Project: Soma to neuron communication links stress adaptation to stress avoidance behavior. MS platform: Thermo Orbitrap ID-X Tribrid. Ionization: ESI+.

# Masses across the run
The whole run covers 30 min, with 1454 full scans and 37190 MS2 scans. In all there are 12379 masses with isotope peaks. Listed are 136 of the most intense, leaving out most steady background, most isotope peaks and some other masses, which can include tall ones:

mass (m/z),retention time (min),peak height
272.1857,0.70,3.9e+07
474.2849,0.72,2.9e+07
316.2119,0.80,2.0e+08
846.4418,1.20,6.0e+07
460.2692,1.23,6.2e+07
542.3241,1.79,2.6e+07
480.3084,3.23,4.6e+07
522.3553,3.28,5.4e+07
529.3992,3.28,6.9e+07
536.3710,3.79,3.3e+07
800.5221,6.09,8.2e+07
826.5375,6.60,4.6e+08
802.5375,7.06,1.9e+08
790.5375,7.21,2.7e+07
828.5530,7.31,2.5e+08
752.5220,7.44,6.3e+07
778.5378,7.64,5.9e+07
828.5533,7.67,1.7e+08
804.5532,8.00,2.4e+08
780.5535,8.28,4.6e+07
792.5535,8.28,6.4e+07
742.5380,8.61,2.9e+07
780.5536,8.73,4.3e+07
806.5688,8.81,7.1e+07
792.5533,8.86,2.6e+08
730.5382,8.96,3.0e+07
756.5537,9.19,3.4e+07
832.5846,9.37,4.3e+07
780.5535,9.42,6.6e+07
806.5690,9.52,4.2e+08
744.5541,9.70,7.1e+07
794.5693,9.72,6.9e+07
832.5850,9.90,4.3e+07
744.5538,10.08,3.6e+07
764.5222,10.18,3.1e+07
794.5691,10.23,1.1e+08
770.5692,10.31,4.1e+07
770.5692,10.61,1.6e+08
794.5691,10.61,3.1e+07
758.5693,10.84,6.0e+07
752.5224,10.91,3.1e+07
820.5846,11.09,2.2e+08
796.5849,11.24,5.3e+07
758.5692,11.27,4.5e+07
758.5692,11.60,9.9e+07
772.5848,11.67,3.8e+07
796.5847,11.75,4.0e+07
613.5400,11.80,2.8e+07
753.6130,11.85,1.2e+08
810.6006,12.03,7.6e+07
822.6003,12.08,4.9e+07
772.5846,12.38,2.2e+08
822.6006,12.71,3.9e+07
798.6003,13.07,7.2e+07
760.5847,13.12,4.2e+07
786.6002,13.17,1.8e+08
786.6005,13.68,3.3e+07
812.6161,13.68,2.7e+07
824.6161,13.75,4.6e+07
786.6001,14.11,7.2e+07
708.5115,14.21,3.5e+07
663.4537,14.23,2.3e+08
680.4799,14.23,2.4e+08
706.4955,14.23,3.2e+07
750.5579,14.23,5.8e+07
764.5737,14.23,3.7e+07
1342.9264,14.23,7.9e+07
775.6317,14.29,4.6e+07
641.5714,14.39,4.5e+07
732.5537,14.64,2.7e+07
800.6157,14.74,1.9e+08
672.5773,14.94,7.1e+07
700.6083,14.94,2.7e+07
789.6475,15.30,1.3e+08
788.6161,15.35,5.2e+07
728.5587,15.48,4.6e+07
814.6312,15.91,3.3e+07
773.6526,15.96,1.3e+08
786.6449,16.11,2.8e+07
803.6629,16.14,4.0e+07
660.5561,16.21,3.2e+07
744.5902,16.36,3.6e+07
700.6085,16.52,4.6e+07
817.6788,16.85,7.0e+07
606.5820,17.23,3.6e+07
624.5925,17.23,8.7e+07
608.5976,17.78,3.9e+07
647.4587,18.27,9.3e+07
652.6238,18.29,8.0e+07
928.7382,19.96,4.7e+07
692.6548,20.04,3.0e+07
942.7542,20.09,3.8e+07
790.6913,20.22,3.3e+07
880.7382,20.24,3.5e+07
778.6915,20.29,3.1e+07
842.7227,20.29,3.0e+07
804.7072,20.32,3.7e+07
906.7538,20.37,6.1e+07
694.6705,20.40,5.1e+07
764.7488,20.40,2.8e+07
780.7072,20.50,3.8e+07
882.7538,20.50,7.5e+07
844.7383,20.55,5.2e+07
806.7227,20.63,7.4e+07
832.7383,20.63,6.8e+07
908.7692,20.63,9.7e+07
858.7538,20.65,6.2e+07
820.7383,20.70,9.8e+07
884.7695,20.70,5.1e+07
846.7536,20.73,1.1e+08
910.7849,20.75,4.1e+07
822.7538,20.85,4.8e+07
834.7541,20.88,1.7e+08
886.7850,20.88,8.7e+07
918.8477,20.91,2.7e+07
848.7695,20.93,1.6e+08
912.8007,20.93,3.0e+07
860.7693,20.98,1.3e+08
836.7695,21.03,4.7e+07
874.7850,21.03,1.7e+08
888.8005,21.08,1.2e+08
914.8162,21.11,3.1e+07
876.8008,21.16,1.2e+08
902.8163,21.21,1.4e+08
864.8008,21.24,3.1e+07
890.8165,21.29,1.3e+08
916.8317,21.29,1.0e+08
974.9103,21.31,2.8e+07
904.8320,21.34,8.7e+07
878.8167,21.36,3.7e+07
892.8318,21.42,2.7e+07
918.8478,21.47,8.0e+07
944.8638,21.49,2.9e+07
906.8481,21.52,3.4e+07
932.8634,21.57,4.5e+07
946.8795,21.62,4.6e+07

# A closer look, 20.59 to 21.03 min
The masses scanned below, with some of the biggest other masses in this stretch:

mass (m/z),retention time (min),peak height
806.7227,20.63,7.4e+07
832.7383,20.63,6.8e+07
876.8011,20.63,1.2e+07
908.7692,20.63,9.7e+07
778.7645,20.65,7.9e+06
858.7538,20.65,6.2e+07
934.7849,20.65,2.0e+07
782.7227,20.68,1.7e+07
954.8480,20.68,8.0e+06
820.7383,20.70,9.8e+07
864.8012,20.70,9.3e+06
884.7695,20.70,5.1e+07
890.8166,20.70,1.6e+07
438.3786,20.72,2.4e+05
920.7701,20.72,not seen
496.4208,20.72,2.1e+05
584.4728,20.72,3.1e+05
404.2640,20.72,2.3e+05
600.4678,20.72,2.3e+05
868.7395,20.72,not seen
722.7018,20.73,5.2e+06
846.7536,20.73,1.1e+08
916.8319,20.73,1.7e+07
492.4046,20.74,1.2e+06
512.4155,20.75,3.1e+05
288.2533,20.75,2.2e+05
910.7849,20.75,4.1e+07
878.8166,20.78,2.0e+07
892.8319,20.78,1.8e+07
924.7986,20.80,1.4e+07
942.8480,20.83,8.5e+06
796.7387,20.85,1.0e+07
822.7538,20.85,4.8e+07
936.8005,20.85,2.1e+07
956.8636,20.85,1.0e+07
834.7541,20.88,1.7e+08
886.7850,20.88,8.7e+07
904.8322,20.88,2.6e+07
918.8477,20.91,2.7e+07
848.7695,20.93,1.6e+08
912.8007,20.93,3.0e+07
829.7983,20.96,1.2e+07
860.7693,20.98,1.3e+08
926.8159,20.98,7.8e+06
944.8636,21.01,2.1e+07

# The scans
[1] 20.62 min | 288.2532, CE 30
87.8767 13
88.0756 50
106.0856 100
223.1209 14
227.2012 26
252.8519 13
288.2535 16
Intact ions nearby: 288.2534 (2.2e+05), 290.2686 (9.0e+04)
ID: [M+H]+ of C16H33NO3: Lauryl diethanolamide, CCCCCCCCCCCC(=O)N(CCO)CCO, or an isomer much like it. Estimated probability 0.97. Likely class: Fatty Acyls.
Chance of each structure for C16H33NO3 [M+H]+:
  16% Lauryl diethanolamide, CCCCCCCCCCCC(=O)N(CCO)CCO
  84% something else
Fragment ions:
  m/z 88.0756 C4H10NO+
  m/z 106.0856 C4H12NO2+
  m/z 227.2012 C14H27O2+ (C2H7NO lost)
  m/z 288.2535 C16H34NO3+ (precursor)

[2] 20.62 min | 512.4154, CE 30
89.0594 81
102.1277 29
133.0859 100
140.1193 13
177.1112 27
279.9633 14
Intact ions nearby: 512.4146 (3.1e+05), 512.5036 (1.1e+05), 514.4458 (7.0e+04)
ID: Composition C26H58NO8+; not identified further. Estimated probability 0.99.
Fragment ions:
  m/z 89.0594 C4H9O2+
  m/z 133.0859 C6H13O3+
  m/z 177.1112 C8H17O4+

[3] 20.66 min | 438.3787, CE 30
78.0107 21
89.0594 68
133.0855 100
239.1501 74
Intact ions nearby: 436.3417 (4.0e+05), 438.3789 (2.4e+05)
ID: Likely formula C23H48O6 ([M+NH4]+, ion C23H52NO6+). Estimated probability 0.81. Likely class: Organooxygen compounds. A better scan would help confirm this.

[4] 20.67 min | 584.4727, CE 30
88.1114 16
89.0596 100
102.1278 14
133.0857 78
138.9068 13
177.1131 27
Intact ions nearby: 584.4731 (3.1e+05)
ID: Tentatively CCCCCCCCCCCCCCOCCOCCOCCOCCOCCOCCOCCOCCO or a related isomer (C30H62O9, [M+NH4]+). Estimated probability 0.58. Likely class: Organooxygen compounds.
Fragment ions:
  m/z 89.0596 C4H9O2+
  m/z 133.0857 C6H13O3+

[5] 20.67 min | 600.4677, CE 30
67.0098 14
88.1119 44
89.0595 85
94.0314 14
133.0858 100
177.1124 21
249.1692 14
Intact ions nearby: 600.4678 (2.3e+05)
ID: Composition C30H66NO10+; not identified further. Estimated probability 0.90.
Fragment ions:
  m/z 89.0595 C4H9O2+
  m/z 133.0858 C6H13O3+
  m/z 177.1124 C8H17O4+
  m/z 249.1692 C12H25O5+

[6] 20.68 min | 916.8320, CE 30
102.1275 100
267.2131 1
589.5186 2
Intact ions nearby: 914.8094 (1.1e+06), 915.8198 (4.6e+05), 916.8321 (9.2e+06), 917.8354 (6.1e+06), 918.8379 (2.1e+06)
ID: Ion formula probably C58H110NO6+. Estimated probability 0.89.

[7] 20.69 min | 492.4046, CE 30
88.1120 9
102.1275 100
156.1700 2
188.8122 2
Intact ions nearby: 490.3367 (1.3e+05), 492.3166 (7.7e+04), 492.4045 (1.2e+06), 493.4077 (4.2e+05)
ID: Ion formula probably C30H54NO4+. Estimated probability 0.64.
Fragment ions:
  m/z 88.1120 C5H14N+
  m/z 102.1275 C6H16N+

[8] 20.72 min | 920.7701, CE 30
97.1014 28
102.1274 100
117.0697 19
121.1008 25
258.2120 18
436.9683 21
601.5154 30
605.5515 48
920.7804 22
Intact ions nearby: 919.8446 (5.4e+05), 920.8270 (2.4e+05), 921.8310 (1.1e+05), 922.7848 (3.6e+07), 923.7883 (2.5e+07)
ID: Ion formula probably C59H102NO6+. Estimated probability 0.62.
Fragment ions:
  m/z 97.1014 C7H13+
  m/z 117.0697 C9H9+
  m/z 121.1008 C9H13+
  m/z 605.5515 C42H71NO+•

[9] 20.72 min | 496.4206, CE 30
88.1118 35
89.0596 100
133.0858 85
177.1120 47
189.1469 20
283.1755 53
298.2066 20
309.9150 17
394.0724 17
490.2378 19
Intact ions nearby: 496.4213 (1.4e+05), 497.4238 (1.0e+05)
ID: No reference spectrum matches. No confident formula. Fragments with one fitting formula: 133.0858 C6H13O3+, 89.0596 C4H9O2+, 88.1118 C5H14N+. Commonly read as 133.0858 (polyethylene glycol unit), 89.0596 (polyethylene glycol unit), though other structures fit.

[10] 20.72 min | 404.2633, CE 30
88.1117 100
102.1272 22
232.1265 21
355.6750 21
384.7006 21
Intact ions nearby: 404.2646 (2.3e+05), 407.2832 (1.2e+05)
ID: Ion formula probably C20H38NO7+. A better scan would help confirm this. Estimated probability 0.77.
Fragment ions:
  m/z 88.1117 C5H14N+
  m/z 102.1272 C6H16N+

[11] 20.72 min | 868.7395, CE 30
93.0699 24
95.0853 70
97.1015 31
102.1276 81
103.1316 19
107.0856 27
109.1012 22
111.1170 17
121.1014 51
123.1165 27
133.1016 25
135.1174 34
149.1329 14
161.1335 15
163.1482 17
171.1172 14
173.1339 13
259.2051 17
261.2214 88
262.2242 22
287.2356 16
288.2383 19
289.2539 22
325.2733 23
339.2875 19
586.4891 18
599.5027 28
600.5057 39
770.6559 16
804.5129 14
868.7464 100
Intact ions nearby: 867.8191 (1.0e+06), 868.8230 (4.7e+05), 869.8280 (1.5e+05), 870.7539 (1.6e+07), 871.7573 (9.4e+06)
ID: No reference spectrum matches. No confident formula. Fragments with one fitting formula: 163.1482 C12H19+, 123.1165 C9H15+, 111.1170 C8H15+, 109.1012 C8H13+, 107.0856 C8H11+, 102.1276 C6H16N+, 95.0853 C7H11+, 93.0699 C7H9+.

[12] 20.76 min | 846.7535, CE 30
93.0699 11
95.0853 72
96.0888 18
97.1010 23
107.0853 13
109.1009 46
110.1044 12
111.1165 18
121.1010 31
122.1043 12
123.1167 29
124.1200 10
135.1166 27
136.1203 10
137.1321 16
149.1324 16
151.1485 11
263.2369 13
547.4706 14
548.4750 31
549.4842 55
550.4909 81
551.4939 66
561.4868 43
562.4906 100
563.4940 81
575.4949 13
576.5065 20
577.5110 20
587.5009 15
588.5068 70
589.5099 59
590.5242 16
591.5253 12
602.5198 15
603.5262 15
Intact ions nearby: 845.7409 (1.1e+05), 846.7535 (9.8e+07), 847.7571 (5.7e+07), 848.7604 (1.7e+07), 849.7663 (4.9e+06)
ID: [M+NH4]+ of TG 50:3, C53H96O6 (rule-based lipid annotation).
Fragment ions:
  m/z 93.0699 C7H9+
  m/z 95.0853 C7H11+
  m/z 97.1010 C7H13+
  m/z 107.0853 C8H11+
  m/z 109.1009 C8H13+
  m/z 111.1165 C8H15+
  m/z 121.1010 C9H13+
  m/z 123.1167 C9H15+
  m/z 135.1166 C10H15+
  m/z 137.1321 C10H17+
  m/z 149.1324 C11H17+
  m/z 151.1485 C11H19+
  m/z 263.2369 C18H31O+
  m/z 547.4706 C35H63O4+
  m/z 561.4868 C36H65O4+
  m/z 587.5009 C38H67O4+
  m/z 590.5242 C38H70O4+•

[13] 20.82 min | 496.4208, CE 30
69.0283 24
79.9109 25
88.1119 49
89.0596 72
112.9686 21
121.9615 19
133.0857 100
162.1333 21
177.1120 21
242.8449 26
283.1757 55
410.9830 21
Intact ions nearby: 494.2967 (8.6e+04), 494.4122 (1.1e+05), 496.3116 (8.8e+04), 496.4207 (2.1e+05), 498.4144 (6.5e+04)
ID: Ion formula probably C26H58NO7+. Estimated probability 0.68.

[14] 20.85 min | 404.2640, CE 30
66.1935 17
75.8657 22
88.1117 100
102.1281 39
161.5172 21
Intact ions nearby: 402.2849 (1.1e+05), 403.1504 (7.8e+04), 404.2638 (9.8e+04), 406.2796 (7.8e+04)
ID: Ion formula probably C20H38NO7+. A better scan would help confirm this. Estimated probability 0.77.
Fragment ions:
  m/z 88.1117 C5H14N+
  m/z 102.1281 C6H16N+

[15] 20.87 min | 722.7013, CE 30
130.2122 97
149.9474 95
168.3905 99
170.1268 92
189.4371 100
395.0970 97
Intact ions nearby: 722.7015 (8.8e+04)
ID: Ion formula probably C46H92NO4+. A better scan would help confirm this. Much of the strong signal is not assigned to this ion.

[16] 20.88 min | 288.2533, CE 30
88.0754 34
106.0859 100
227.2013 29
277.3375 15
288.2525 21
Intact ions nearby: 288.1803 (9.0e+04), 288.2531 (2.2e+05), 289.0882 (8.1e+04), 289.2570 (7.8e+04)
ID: [M+H]+ of C16H33NO3: Lauryl diethanolamide, CCCCCCCCCCCC(=O)N(CCO)CCO, or an isomer much like it. Estimated probability 0.99.
Chance of each structure for C16H33NO3 [M+H]+:
  16% Lauryl diethanolamide, CCCCCCCCCCCC(=O)N(CCO)CCO
  84% something else
Fragment ions:
  m/z 88.0754 C4H10NO+
  m/z 106.0859 C4H12NO2+
  m/z 288.2525 C16H34NO3+ (precursor)

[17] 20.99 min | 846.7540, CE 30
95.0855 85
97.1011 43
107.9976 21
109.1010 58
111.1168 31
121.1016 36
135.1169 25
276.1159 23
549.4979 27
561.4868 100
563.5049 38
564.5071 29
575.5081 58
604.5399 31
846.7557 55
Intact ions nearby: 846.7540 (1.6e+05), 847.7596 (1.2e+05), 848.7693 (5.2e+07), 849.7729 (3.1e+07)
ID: Likely formula C53H96O6 ([M+NH4]+, ion C53H100NO6+). Estimated probability 0.97. Likely class: Glycerolipids.
Fragment ions:
  m/z 95.0855 C7H11+
  m/z 97.1011 C7H13+
  m/z 109.1010 C8H13+
  m/z 111.1168 C8H15+
  m/z 121.1016 C9H13+
  m/z 135.1169 C10H15+
  m/z 561.4868 C36H65O4+
  m/z 604.5399 C39H72O4+•
  m/z 846.7557 C53H100NO6+ (precursor)

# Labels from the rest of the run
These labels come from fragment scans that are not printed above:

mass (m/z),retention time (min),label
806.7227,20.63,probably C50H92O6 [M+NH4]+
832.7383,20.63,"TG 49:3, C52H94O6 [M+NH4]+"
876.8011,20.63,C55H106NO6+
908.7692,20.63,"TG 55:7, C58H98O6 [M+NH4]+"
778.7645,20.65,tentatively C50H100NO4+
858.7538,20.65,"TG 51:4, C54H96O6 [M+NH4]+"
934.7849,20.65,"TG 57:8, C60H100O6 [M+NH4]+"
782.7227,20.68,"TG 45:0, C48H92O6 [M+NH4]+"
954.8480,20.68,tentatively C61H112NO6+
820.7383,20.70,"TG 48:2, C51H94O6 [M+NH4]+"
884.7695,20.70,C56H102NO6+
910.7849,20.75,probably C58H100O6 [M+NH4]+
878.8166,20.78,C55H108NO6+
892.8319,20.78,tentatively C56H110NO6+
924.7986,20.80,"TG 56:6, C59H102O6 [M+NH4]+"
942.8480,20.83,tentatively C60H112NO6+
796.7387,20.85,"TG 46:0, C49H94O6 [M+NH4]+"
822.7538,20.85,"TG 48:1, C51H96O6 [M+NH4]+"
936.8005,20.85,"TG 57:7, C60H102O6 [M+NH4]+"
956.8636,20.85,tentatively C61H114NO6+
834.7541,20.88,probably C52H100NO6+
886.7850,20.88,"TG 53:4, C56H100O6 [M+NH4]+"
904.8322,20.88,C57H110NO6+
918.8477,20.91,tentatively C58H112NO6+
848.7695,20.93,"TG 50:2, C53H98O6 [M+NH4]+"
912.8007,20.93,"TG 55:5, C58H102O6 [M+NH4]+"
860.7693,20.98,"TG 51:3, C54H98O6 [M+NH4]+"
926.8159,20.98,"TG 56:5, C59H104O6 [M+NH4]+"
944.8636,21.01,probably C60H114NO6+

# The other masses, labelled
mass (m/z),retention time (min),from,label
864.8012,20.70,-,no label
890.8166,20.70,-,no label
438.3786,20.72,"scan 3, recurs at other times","probably C23H48O6 [M+NH4]+ (perhaps background, or a peak's tail)"
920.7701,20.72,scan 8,"tentatively C59H102NO6+ (not in the survey scan, so doubtful)"
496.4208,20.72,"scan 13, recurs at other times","tentatively C26H58NO7+ (perhaps background, or a peak's tail)"
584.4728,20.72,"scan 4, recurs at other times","tentatively CCCCCCCCCCCCCCOCCOCCOCCOCCOCCOCCOCCOCCO or an isomer, C30H62O9 [M+NH4]+, usually a lab contaminant (perhaps background, or a peak's tail)"
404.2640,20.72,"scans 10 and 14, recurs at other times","tentatively C20H38NO7+ (perhaps background, or a peak's tail)"
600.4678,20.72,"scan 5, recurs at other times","C30H66NO10+ (perhaps background, or a peak's tail)"
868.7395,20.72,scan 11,no label
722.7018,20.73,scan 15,tentatively C46H92NO4+ (the spectrum may be mixed)
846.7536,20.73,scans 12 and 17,"TG 50:3, C53H96O6 [M+NH4]+"
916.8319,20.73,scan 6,tentatively C58H110NO6+
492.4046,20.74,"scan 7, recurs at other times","tentatively C30H54NO4+ (perhaps background, or a peak's tail)"
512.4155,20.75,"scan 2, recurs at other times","C26H58NO8+ (perhaps background, or a peak's tail)"
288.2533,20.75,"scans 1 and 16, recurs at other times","Lauryl diethanolamide or an isomer, C16H33NO3 [M+H]+, usually a lab contaminant (perhaps background, or a peak's tail)"
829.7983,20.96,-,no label